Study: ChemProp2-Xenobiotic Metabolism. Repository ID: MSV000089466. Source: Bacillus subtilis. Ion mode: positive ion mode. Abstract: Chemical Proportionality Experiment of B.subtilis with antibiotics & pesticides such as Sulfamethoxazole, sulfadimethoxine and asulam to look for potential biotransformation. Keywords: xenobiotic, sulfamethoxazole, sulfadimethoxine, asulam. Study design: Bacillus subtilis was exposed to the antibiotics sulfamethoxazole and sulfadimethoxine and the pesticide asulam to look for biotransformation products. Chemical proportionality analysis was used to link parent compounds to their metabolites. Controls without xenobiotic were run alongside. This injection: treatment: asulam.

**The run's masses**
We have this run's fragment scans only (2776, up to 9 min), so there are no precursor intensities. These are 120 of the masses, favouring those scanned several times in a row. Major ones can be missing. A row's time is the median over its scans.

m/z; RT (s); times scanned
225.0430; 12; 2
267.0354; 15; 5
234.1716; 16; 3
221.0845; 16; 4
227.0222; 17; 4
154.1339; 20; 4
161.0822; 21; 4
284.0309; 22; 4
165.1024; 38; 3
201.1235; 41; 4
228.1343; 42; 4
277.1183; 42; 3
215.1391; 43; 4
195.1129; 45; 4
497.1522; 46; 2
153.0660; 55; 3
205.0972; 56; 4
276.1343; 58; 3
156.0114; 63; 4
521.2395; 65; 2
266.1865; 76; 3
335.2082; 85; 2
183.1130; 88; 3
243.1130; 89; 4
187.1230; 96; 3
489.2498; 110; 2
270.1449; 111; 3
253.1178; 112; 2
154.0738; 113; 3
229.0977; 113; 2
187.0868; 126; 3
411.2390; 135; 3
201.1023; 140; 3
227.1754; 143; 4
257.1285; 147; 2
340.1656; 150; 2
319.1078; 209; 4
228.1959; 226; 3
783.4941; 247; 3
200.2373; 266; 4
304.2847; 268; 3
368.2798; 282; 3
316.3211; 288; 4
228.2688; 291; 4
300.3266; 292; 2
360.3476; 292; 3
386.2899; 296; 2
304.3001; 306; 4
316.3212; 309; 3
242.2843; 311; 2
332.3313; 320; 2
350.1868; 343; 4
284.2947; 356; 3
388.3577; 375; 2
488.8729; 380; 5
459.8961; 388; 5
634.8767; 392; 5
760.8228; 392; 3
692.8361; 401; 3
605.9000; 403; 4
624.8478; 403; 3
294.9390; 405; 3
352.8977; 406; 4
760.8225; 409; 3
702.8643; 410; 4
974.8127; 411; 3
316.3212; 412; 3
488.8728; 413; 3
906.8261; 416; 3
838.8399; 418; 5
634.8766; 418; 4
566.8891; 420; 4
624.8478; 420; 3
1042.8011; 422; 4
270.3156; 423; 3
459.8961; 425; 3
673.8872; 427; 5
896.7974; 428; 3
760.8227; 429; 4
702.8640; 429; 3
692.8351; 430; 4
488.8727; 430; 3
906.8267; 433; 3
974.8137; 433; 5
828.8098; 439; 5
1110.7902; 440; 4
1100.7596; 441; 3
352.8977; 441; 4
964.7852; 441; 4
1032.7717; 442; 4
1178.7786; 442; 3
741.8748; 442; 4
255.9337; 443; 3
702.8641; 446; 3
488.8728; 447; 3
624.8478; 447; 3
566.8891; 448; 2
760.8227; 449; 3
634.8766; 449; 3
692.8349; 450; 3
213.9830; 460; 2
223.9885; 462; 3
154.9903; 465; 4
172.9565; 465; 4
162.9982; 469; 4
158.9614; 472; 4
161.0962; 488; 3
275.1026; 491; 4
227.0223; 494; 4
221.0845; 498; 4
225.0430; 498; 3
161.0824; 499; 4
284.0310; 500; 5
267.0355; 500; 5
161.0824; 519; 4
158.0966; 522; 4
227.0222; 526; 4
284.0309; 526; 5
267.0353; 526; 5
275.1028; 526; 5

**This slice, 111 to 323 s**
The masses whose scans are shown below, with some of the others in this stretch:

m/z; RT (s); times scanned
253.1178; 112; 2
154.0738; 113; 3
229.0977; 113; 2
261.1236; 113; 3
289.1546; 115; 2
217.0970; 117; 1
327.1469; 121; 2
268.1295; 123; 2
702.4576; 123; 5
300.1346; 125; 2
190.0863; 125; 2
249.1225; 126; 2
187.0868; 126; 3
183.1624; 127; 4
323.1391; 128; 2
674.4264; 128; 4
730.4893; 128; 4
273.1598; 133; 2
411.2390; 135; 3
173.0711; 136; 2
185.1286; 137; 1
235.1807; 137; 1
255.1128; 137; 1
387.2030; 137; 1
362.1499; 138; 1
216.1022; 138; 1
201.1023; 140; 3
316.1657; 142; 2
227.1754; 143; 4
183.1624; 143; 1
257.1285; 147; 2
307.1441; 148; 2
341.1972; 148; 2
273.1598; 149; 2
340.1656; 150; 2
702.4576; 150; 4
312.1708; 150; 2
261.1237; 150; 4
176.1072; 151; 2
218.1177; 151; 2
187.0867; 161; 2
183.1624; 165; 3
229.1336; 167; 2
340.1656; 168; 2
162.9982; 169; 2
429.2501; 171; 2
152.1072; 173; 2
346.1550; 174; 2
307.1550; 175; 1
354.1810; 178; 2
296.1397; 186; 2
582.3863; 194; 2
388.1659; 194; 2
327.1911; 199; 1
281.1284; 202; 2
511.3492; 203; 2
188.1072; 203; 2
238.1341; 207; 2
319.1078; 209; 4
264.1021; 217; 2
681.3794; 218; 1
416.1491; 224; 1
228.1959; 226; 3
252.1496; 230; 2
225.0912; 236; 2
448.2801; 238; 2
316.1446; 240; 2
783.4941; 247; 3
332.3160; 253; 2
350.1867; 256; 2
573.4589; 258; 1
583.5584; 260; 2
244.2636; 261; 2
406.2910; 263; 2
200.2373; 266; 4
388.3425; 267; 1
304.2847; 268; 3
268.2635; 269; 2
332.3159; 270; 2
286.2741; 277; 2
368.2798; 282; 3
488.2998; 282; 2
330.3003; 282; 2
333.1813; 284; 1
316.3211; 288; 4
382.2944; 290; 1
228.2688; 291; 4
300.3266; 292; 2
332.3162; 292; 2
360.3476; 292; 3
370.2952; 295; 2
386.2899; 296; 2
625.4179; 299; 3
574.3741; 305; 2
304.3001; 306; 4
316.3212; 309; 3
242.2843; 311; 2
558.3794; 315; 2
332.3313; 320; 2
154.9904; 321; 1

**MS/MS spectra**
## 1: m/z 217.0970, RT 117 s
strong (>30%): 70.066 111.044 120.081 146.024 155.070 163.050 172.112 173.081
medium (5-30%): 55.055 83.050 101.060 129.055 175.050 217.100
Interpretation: Ion formula probably C12H13N2O2+. This ion alone may not settle the call. Estimated probability 0.90.
Annotated peaks: m/z 55.055 C4H7+ loss of C8H6N2O2; m/z 70.066 C4H8N+ loss of C8H5NO2; m/z 83.050 C5H7O+ loss of C7H6N2O; m/z 101.060 C5H9O2+ loss of C7H4N2; m/z 111.044 C6H7O2+ loss of C6H6N2; m/z 120.081 C8H10N+ loss of C4H3NO2; m/z 163.050 C8H7N2O2+ loss of C4H6; m/z 175.050 C9H7N2O2+ loss of C3H6; m/z 217.100 precursor

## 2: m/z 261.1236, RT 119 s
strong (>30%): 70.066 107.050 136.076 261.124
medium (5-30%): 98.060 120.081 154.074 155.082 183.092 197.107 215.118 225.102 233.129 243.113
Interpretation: [M+H]+ of C14H16N2O3; probably cyclo(tyrosyl-prolyl), O=C1NC(Cc2ccc(O)cc2)C(=O)N2CCCC12 or a near isomer. Estimated probability 0.84. Likely class: Carboxylic acids and derivatives.
Annotated peaks: m/z 70.066 C4H8N+ loss of C10H9NO3; m/z 98.060 C5H8NO+ loss of C9H9NO2; m/z 107.050 C7H7O+ loss of C7H10N2O2; m/z 120.081 C8H10N+ loss of C6H7NO3; m/z 136.076 C8H10NO+ loss of C6H7NO2; m/z 155.082 C7H11N2O2+ loss of C7H6O; m/z 183.092 C12H11N2+ loss of C2H6O3; m/z 197.107 C13H13N2+ loss of CH2O2 + H2O; m/z 215.118 C13H15N2O+ loss of CH2O2; m/z 225.102 C14H13N2O+ loss of 2 H2O; m/z 233.129 C13H17N2O2+ loss of CO; m/z 243.113 C14H15N2O2+ loss of H2O; m/z 261.124 precursor

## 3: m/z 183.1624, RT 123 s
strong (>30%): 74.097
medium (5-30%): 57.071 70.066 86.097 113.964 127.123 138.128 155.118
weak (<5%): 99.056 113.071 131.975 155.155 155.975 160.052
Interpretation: By mass alone: 138.128 C9H16N+, 127.123 C7H15N2+, 86.097 C5H12N+. No confident formula. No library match.

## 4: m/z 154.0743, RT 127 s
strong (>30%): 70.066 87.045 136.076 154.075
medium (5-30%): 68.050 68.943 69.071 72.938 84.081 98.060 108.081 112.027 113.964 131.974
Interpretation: Mass differences fit C3H6 to 112.027. By mass alone: 108.081 C7H10N+, 98.060 C5H8NO+, 87.045 C4H7O2+, 84.081 C5H10N+. No confident formula. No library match.

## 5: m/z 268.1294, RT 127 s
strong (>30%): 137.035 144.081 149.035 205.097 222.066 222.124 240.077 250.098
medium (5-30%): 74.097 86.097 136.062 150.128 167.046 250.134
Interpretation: C12H18N3O4+; most likely C12H17N3O4 as [M+H]+. No structure assigned. Estimated probability 0.82. Likely class: Carboxylic acids and derivatives. A better scan would help confirm this.
Annotated peaks: m/z 74.097 C4H12N+ loss of C8H6N2O4; m/z 86.097 C5H12N+ loss of C7H6N2O4; m/z 137.035 C6H5N2O2+ loss of C6H13NO2; m/z 144.081 C10H10N+ loss of C2H8N2O4; m/z 149.035 C7H5N2O2+ loss of C5H13NO2; m/z 150.128 C10H16N+ loss of C2H2N2O4; m/z 167.046 C7H7N2O3+ loss of C5H11NO; m/z 205.097 C11H13N2O2+ loss of CH5NO2; m/z 222.124 C11H16N3O2+ loss of CH2O2

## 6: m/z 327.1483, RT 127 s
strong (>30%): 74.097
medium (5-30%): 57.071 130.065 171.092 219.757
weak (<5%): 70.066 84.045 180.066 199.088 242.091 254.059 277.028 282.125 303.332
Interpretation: By mass alone: 171.092 C11H11N2+, 130.065 C9H8N+. No confident formula. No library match.

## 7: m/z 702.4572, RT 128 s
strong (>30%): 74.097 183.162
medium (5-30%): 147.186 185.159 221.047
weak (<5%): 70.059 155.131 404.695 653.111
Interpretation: By mass alone: 74.097 C4H12N+. Candidate ion formulas, none certain: C40H64NO9+ 0.32. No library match.

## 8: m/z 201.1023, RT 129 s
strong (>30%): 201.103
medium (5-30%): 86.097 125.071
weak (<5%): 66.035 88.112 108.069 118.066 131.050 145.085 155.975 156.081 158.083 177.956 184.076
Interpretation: C12H13N2O+; most likely C12H12N2O as [M+H]+. No structure assigned. Estimated probability 0.74.
Annotated peaks: m/z 66.035 C4H4N+ loss of C8H9NO; m/z 118.066 C8H8N+ loss of C4H5NO; m/z 125.071 C6H9N2O+ loss of C6H4; m/z 131.050 C9H7O+ loss of C3H6N2; m/z 156.081 C11H10N+ loss of CH3NO; m/z 158.083 C10H10N2+•; m/z 184.076 C12H10NO+ loss of NH3; m/z 201.103 precursor

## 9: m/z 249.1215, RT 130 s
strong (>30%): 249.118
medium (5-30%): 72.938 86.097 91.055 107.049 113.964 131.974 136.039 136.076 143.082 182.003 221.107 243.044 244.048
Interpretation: By mass alone: 143.082 C6H11N2O2+, 136.076 C8H10NO+, 107.049 C7H7O+, 91.055 C7H7+, 86.097 C5H12N+. No confident formula. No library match.

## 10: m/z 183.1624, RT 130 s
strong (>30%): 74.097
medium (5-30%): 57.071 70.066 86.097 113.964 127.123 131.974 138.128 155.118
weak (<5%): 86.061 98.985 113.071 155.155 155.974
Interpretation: By mass alone: 138.128 C9H16N+, 127.123 C7H15N2+, 86.097 C5H12N+, 74.097 C4H12N+. No confident formula. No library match.

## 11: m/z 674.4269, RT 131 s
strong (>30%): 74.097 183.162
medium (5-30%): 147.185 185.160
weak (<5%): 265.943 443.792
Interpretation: By mass alone: 74.097 C4H12N+. Candidate ion formulas, none certain: C38H60NO9+ 0.31. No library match.

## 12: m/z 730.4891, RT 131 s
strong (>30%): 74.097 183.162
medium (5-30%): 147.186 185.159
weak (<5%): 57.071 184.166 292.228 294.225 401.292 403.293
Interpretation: By mass alone: 74.097 C4H12N+. Candidate ion formulas, none certain: C42H68NO9+ 0.49. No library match.

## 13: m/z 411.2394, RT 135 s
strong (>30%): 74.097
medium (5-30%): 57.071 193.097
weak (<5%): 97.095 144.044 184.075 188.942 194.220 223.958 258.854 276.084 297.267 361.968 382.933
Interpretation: Candidate ion formulas, none certain: C23H31N4O3+ 0.66. If right, neutral C23H30N4O3, [M+H]+. If C23H31N4O3+: fragments: 193.097 C10H13N2O2+, 74.097 C4H12N+, 57.071 C4H9+. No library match.

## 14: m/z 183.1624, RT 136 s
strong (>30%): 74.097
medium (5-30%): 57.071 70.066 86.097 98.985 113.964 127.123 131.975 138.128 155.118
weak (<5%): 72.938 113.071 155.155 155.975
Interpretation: By mass alone: 138.128 C9H16N+, 127.123 C7H15N2+. No confident formula. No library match.

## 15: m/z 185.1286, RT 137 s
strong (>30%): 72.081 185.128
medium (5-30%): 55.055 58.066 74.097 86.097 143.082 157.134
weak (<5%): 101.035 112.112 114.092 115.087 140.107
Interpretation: C9H17N2O2+; most likely C9H16N2O2 as [M+H]+. No structure assigned. Estimated probability 0.99.
Annotated peaks: m/z 55.055 C4H7+ loss of C5H10N2O2; m/z 58.066 C3H8N+ loss of C6H9NO2; m/z 72.081 C4H10N+ loss of C5H7NO2; m/z 74.097 C4H12N+ loss of C5H5NO2; m/z 86.097 C5H12N+ loss of C4H5NO2; m/z 143.082 C6H11N2O2+ loss of C3H6; m/z 157.134 C8H17N2O+ loss of CO; m/z 185.128 precursor
Chance of each structure for C9H16N2O2 [M+H]+: 5-propan-2-yl-3-propylimidazolidine-2,4-dione, CCCN1C(=O)NC(C(C)C)C1=O (14%); none of these (86%)

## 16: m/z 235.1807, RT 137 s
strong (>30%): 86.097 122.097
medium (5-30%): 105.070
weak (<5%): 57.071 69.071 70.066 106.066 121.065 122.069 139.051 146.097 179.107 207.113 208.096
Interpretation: C14H23N2O+; most likely C14H22N2O as [M+H]+. No structure assigned. Estimated probability 0.99. Likely class: Carboxylic acids and derivatives.
Annotated peaks: m/z 86.097 C5H12N+ loss of C9H11NO; m/z 105.070 C8H9+ loss of C6H14N2O; m/z 122.097 C8H12N+ loss of C6H11NO

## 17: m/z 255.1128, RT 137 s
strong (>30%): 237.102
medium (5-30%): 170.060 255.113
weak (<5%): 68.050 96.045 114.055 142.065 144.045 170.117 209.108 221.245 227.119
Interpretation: C15H15N2O2+; most likely C15H14N2O2 as [M+H]+. No structure assigned. Estimated probability 0.86.
Annotated peaks: m/z 142.065 C10H8N+ loss of C5H7NO2; m/z 170.060 C11H8NO+ loss of C4H7NO; m/z 237.102 C15H13N2O+ loss of H2O; m/z 255.113 precursor

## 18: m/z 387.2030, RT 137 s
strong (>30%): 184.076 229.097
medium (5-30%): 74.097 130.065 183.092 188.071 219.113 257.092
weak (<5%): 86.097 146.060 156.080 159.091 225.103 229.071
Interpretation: Candidate ion formulas, none certain: C20H27N4O4+ 0.84. If right, neutral C20H26N4O4, [M+H]+. If C20H27N4O4+: fragment formulas: 257.092 C14H13N2O3+, 229.097 C13H13N2O2+, 219.113 C12H15N2O2+, 188.071 C11H10NO2+, 184.076 C12H10NO+, 183.092 C12H11N2+, 146.060 C9H8NO+, 130.065 C9H8N+, 86.097 C5H12N+, 74.097 C4H12N+. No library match.

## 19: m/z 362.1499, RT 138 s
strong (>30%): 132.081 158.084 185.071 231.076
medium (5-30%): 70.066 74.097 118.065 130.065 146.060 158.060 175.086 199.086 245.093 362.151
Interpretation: C21H20N3O3+; most likely C21H19N3O3 as [M+H]+. No structure assigned. Estimated probability 0.97.
Annotated peaks: m/z 70.066 C4H8N+; m/z 118.065 C8H8N+; m/z 130.065 C9H8N+; m/z 132.081 C9H10N+; m/z 146.060 C9H8NO+; m/z 158.060 C10H8NO+; m/z 158.084 C10H10N2+•; m/z 175.086 C10H11N2O+ loss of C11H9NO2; m/z 185.071 C11H9N2O+ loss of C10H11NO2; m/z 199.086 C12H11N2O+ loss of C9H9NO2; m/z 231.076 C12H11N2O3+ loss of C9H9N; m/z 245.093 C13H13N2O3+ loss of C8H7N; m/z 362.151 precursor

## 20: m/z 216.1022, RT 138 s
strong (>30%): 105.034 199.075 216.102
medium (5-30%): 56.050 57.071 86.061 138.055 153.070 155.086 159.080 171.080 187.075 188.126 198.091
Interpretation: C13H14NO2+; most likely C13H13NO2 as [M+H]+. No structure assigned. Estimated probability 0.81.
Annotated peaks: m/z 56.050 C3H6N+ loss of C10H8O2; m/z 57.071 C4H9+ loss of C9H5NO2; m/z 86.061 C4H8NO+ loss of C9H6O; m/z 105.034 C7H5O+ loss of C6H9NO; m/z 138.055 C7H8NO2+ loss of C6H6; m/z 153.070 C12H9+ loss of CH5NO2; m/z 155.086 C12H11+ loss of CH3NO2; m/z 159.080 C11H11O+ loss of C2H3NO; m/z 171.080 C12H11O+ loss of CH3NO; m/z 187.075 C12H11O2+ loss of CH3N; m/z 198.091 C13H12NO+ loss of H2O; m/z 199.075 C13H11O2+ loss of NH3; m/z 216.102 precursor

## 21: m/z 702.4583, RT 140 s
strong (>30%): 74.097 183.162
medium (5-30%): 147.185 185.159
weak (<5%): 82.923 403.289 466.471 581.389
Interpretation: By mass alone: 74.097 C4H12N+. Candidate ion formulas, none certain: C40H64NO9+ 0.35. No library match.

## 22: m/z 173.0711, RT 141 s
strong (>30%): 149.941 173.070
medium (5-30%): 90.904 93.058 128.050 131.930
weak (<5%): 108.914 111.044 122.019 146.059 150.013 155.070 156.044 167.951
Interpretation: Ion formula probably C10H9N2O+. This ion alone may not settle the call.

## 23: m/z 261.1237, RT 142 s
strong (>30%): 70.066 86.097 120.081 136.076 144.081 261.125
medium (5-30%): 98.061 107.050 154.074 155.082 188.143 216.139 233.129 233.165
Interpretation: [M+H]+ of C14H16N2O3; probably cyclo(tyrosyl-prolyl), O=C1NC(Cc2ccc(O)cc2)C(=O)N2CCCC12 or a near isomer. Estimated probability 0.89. Likely class: Carboxylic acids and derivatives.
Annotated peaks: m/z 70.066 C4H8N+ loss of C10H9NO3; m/z 86.097 C5H12N+ loss of C9H5NO3; m/z 98.061 C5H8NO+ loss of C9H9NO2; m/z 107.050 C7H7O+ loss of C7H10N2O2; m/z 120.081 C8H10N+ loss of C6H7NO3; m/z 136.076 C8H10NO+ loss of C6H7NO2; m/z 144.081 C10H10N+ loss of C4H7NO3; m/z 155.082 C7H11N2O2+ loss of C7H6O; m/z 233.129 C13H17N2O2+ loss of CO; m/z 261.125 precursor

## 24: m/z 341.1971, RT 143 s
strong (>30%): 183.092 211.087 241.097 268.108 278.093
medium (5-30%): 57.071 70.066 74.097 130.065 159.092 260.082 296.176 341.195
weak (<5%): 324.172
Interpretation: Ion formula probably C19H25N4O2+. This ion alone may not settle the call. Estimated probability 0.62.
Annotated peaks: m/z 57.071 C4H9+; m/z 70.066 C4H8N+; m/z 74.097 C4H12N+; m/z 130.065 C9H8N+; m/z 159.092 C10H11N2+ loss of C9H14N2O2; m/z 183.092 C12H11N2+ loss of C7H14N2O2; m/z 211.087 C13H11N2O+ loss of C6H14N2O; m/z 241.097 C14H13N2O2+ loss of C5H12N2; m/z 268.108 C15H14N3O2+ loss of C4H11N; m/z 296.176 C18H22N3O+ loss of CH3NO; m/z 324.172 C19H22N3O2+ loss of NH3; m/z 341.195 precursor

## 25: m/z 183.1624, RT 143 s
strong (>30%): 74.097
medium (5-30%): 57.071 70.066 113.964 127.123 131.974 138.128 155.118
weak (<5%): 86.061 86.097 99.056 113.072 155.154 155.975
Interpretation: By mass alone: 138.128 C9H16N+, 127.123 C7H15N2+. No confident formula. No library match.

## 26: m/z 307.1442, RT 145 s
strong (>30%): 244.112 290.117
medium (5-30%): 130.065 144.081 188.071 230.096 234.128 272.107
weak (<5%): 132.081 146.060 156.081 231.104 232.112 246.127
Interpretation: Likely O=C(O)C1Cc2c([nH]c3ccccc23)C(Cc2ccccc2)N1 (C19H18N2O2, [M+H]+). Estimated probability 0.70.
Annotated peaks: m/z 130.065 C9H8N+ indolylmethyl (quinolinium); m/z 144.081 C10H10N+ loss of C9H9NO2; m/z 146.060 C9H8NO+ loss of C10H11NO; m/z 188.071 C11H10NO2+ loss of C8H9N; m/z 230.096 C17H12N+ loss of C2H7NO2; m/z 234.128 C17H16N+ loss of C2H3NO2; m/z 244.112 C18H14N+ loss of CH5NO2; m/z 272.107 C19H14NO+ loss of H2O + NH3; m/z 290.117 C19H16NO2+ loss of NH3
Chance of each structure for C19H18N2O2 [M+H]+: O=C(O)C1Cc2c([nH]c3ccccc23)C(Cc2ccccc2)N1 (70%); none of these (30%)

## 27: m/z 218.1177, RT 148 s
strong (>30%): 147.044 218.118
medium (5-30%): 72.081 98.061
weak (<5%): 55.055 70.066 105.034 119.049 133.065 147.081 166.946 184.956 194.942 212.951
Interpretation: [M+H]+ of C13H15NO2; best candidate, uncertain: 3-(4-hydroxyphenyl)-1-pyrrolidin-1-ylprop-2-en-1-one, O=C(C=Cc1ccc(O)cc1)N1CCCC1. Estimated probability 0.64.
Annotated peaks: m/z 72.081 C4H10N+ loss of C9H6O2; m/z 98.061 C5H8NO+ loss of C8H8O; m/z 119.049 C8H7O+ loss of C5H9NO; m/z 147.044 C9H7O2+ loss of C4H9N; m/z 218.118 precursor
Chance of each structure for C13H15NO2 [M+H]+: 3-(4-hydroxyphenyl)-1-pyrrolidin-1-ylprop-2-en-1-one, O=C(C=Cc1ccc(O)cc1)N1CCCC1 (64%); none of these (36%)

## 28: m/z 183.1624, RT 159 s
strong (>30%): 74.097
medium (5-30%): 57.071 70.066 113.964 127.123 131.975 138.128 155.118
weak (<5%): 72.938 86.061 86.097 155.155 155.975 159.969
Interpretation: By mass alone: 138.128 C9H16N+, 127.123 C7H15N2+. No confident formula. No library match.

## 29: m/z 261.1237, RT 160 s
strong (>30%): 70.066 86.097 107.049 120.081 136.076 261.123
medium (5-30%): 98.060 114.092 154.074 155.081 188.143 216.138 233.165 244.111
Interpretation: [M+H]+ of C14H16N2O3; probably cyclo(tyrosyl-prolyl), O=C1NC(Cc2ccc(O)cc2)C(=O)N2CCCC12 or a near isomer. Estimated probability 0.89. Likely class: Carboxylic acids and derivatives.
Annotated peaks: m/z 70.066 C4H8N+ loss of C10H9NO3; m/z 86.097 C5H12N+ loss of C9H5NO3; m/z 98.060 C5H8NO+ loss of C9H9NO2; m/z 107.049 C7H7O+ loss of C7H10N2O2; m/z 114.092 C6H12NO+ loss of C8H5NO2; m/z 120.081 C8H10N+ loss of C6H7NO3; m/z 136.076 C8H10NO+ loss of C6H7NO2; m/z 155.081 C7H11N2O2+ loss of C7H6O; m/z 261.123 precursor

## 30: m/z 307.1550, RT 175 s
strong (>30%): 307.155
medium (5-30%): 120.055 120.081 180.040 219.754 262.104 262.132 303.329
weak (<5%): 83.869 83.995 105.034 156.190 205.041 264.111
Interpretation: Ion formula probably C18H19N4O+. This ion alone may not settle the call.

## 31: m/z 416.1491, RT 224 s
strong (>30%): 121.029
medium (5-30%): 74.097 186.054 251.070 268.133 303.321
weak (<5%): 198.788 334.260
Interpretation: By mass alone: 74.097 C4H12N+. Candidate ion formulas, none certain: C17H26N3O7S+ 0.47. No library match.

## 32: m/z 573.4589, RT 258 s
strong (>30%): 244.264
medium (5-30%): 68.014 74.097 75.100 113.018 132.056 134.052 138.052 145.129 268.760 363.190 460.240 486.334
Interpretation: By mass alone: 132.056 C7H6N3+, 74.097 C4H12N+, 68.014 C3H2NO+. Candidate ion formulas, none certain: C30H61N4O6+ 0.08. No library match.

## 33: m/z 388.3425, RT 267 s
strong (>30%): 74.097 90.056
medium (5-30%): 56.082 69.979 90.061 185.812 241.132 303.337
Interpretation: C22H46NO4+; most likely C22H45NO4 as [M+H]+. No structure assigned. Estimated probability 0.74.
Annotated peaks: m/z 74.097 C4H12N+; m/z 90.056 C3H8NO2+

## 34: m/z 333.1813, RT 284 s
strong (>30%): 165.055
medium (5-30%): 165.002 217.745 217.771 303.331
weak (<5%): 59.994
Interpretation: [M+H]+ of C18H24N2O4; best candidate, uncertain: Isoxaben, CCC(C)(CC)c1cc(NC(=O)c2c(OC)cccc2OC)on1. Estimated probability 0.66. Likely class: Benzene and substituted derivatives.
Annotated peaks: m/z 165.055 C9H9O3+ loss of C9H16N2O
Chance of each structure for C18H24N2O4 [M+H]+: Isoxaben, CCC(C)(CC)c1cc(NC(=O)c2c(OC)cccc2OC)on1 (66%); none of these (34%)

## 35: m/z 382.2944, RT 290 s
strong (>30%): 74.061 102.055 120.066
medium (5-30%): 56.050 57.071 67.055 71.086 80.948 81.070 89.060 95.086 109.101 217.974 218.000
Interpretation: Ion formula probably C22H40NO4+. Estimated probability 0.73. Likely class: Carboxylic acids and derivatives.
Annotated peaks: m/z 56.050 C3H6N+; m/z 57.071 C4H9+; m/z 67.055 C5H7+; m/z 71.086 C5H11+; m/z 74.061 C3H8NO+; m/z 81.070 C6H9+; m/z 95.086 C7H11+; m/z 102.055 C4H8NO2+; m/z 109.101 C8H13+; m/z 120.066 C4H10NO3+

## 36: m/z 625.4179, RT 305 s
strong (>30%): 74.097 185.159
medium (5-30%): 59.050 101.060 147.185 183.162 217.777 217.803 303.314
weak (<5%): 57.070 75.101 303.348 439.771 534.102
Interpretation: By mass alone: 101.060 C5H9O2+, 59.050 C3H7O+. No confident formula. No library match.

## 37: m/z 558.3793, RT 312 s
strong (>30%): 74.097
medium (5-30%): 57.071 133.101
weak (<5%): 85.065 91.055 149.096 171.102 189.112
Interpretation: Candidate ion formulas, none certain: C33H52NO6+ 0.88. If C33H52NO6+: peaks explained: 133.101 C10H13+, 74.097 C4H12N+, 57.071 C4H9+. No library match.

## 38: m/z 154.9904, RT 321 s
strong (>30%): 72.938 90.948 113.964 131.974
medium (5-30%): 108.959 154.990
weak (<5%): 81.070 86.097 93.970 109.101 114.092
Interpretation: Reads as inorganic or metal-containing ion. Estimated probability 0.80.

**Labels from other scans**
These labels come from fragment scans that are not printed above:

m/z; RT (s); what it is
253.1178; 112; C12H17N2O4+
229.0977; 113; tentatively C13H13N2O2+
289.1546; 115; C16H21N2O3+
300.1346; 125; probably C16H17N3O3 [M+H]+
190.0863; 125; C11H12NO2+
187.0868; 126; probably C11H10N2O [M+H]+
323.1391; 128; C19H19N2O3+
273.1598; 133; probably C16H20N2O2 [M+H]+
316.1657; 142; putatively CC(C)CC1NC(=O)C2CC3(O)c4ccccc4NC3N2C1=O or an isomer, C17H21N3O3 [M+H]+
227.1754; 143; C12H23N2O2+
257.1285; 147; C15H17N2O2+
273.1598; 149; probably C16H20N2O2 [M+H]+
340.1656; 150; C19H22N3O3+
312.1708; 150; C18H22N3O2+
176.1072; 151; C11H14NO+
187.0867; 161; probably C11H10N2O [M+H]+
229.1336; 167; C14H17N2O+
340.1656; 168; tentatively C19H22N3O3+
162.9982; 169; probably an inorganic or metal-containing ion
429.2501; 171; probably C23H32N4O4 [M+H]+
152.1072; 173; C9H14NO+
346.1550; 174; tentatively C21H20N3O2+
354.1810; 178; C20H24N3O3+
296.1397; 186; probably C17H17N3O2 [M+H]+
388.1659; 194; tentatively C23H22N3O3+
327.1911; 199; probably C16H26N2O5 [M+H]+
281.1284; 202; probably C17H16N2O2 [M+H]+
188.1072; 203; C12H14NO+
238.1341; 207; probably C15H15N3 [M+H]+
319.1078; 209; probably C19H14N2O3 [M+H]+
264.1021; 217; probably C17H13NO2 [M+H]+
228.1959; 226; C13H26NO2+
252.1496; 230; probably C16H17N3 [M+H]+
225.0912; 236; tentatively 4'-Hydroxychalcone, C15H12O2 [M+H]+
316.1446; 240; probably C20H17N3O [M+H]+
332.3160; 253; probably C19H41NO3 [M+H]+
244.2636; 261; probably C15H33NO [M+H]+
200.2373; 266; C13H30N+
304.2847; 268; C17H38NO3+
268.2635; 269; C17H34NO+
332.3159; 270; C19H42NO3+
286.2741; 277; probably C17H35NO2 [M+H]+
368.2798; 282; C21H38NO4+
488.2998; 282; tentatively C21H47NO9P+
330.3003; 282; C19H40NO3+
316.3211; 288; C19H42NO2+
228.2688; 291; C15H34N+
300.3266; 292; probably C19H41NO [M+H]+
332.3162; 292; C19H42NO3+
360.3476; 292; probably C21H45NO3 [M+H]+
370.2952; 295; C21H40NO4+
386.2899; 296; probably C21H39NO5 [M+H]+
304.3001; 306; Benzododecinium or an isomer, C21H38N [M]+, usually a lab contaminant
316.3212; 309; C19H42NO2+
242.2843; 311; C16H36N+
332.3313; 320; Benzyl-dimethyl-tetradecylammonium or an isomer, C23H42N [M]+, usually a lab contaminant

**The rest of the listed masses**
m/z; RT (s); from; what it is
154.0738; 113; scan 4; unassigned
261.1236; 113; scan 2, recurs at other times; likely cyclo(tyrosyl-prolyl) or an isomer, C14H16N2O3 [M+H]+ (perhaps background, or a peak's tail)
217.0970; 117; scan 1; tentatively C12H13N2O2+
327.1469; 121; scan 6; unassigned
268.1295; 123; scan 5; probably C12H17N3O4 [M+H]+
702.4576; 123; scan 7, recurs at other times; unassigned (perhaps background, or a peak's tail)
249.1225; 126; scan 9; unassigned
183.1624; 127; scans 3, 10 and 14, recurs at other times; unassigned (perhaps background, or a peak's tail)
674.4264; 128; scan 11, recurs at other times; unassigned (perhaps background, or a peak's tail)
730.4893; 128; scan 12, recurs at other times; unassigned (perhaps background, or a peak's tail)
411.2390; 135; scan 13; unassigned
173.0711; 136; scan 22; tentatively C10H9N2O+
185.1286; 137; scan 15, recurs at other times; probably C9H16N2O2 [M+H]+ (perhaps background, or a peak's tail)
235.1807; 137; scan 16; probably C14H22N2O [M+H]+
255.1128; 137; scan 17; probably C15H14N2O2 [M+H]+
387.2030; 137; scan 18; unassigned
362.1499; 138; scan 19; probably C21H19N3O3 [M+H]+
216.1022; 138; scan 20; probably C13H13NO2 [M+H]+
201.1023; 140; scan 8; probably C12H12N2O [M+H]+
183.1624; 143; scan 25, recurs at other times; unassigned (perhaps background, or a peak's tail)
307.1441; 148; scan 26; likely O=C(O)C1Cc2c([nH]c3ccccc23)C(Cc2ccccc2)N1, C19H18N2O2 [M+H]+
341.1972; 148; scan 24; tentatively C19H25N4O2+
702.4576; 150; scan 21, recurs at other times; unassigned (perhaps background, or a peak's tail)
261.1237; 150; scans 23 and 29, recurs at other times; likely cyclo(tyrosyl-prolyl) or an isomer, C14H16N2O3 [M+H]+ (perhaps background, or a peak's tail)
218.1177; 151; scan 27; tentatively 3-(4-hydroxyphenyl)-1-pyrrolidin-1-ylprop-2-en-1-one, C13H15NO2 [M+H]+
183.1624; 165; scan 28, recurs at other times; unassigned (perhaps background, or a peak's tail)
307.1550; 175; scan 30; tentatively C18H19N4O+
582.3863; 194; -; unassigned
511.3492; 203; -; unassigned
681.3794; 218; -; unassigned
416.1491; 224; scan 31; unassigned
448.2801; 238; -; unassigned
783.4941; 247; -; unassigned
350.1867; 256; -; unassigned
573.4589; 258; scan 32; unassigned
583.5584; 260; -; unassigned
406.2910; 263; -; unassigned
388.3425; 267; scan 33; probably C22H45NO4 [M+H]+
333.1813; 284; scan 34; tentatively Isoxaben, C18H24N2O4 [M+H]+
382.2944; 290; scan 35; tentatively C22H40NO4+
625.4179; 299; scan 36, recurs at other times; unassigned (perhaps background, or a peak's tail)
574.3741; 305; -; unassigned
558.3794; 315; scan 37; unassigned
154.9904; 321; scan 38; probably an inorganic or metal-containing ion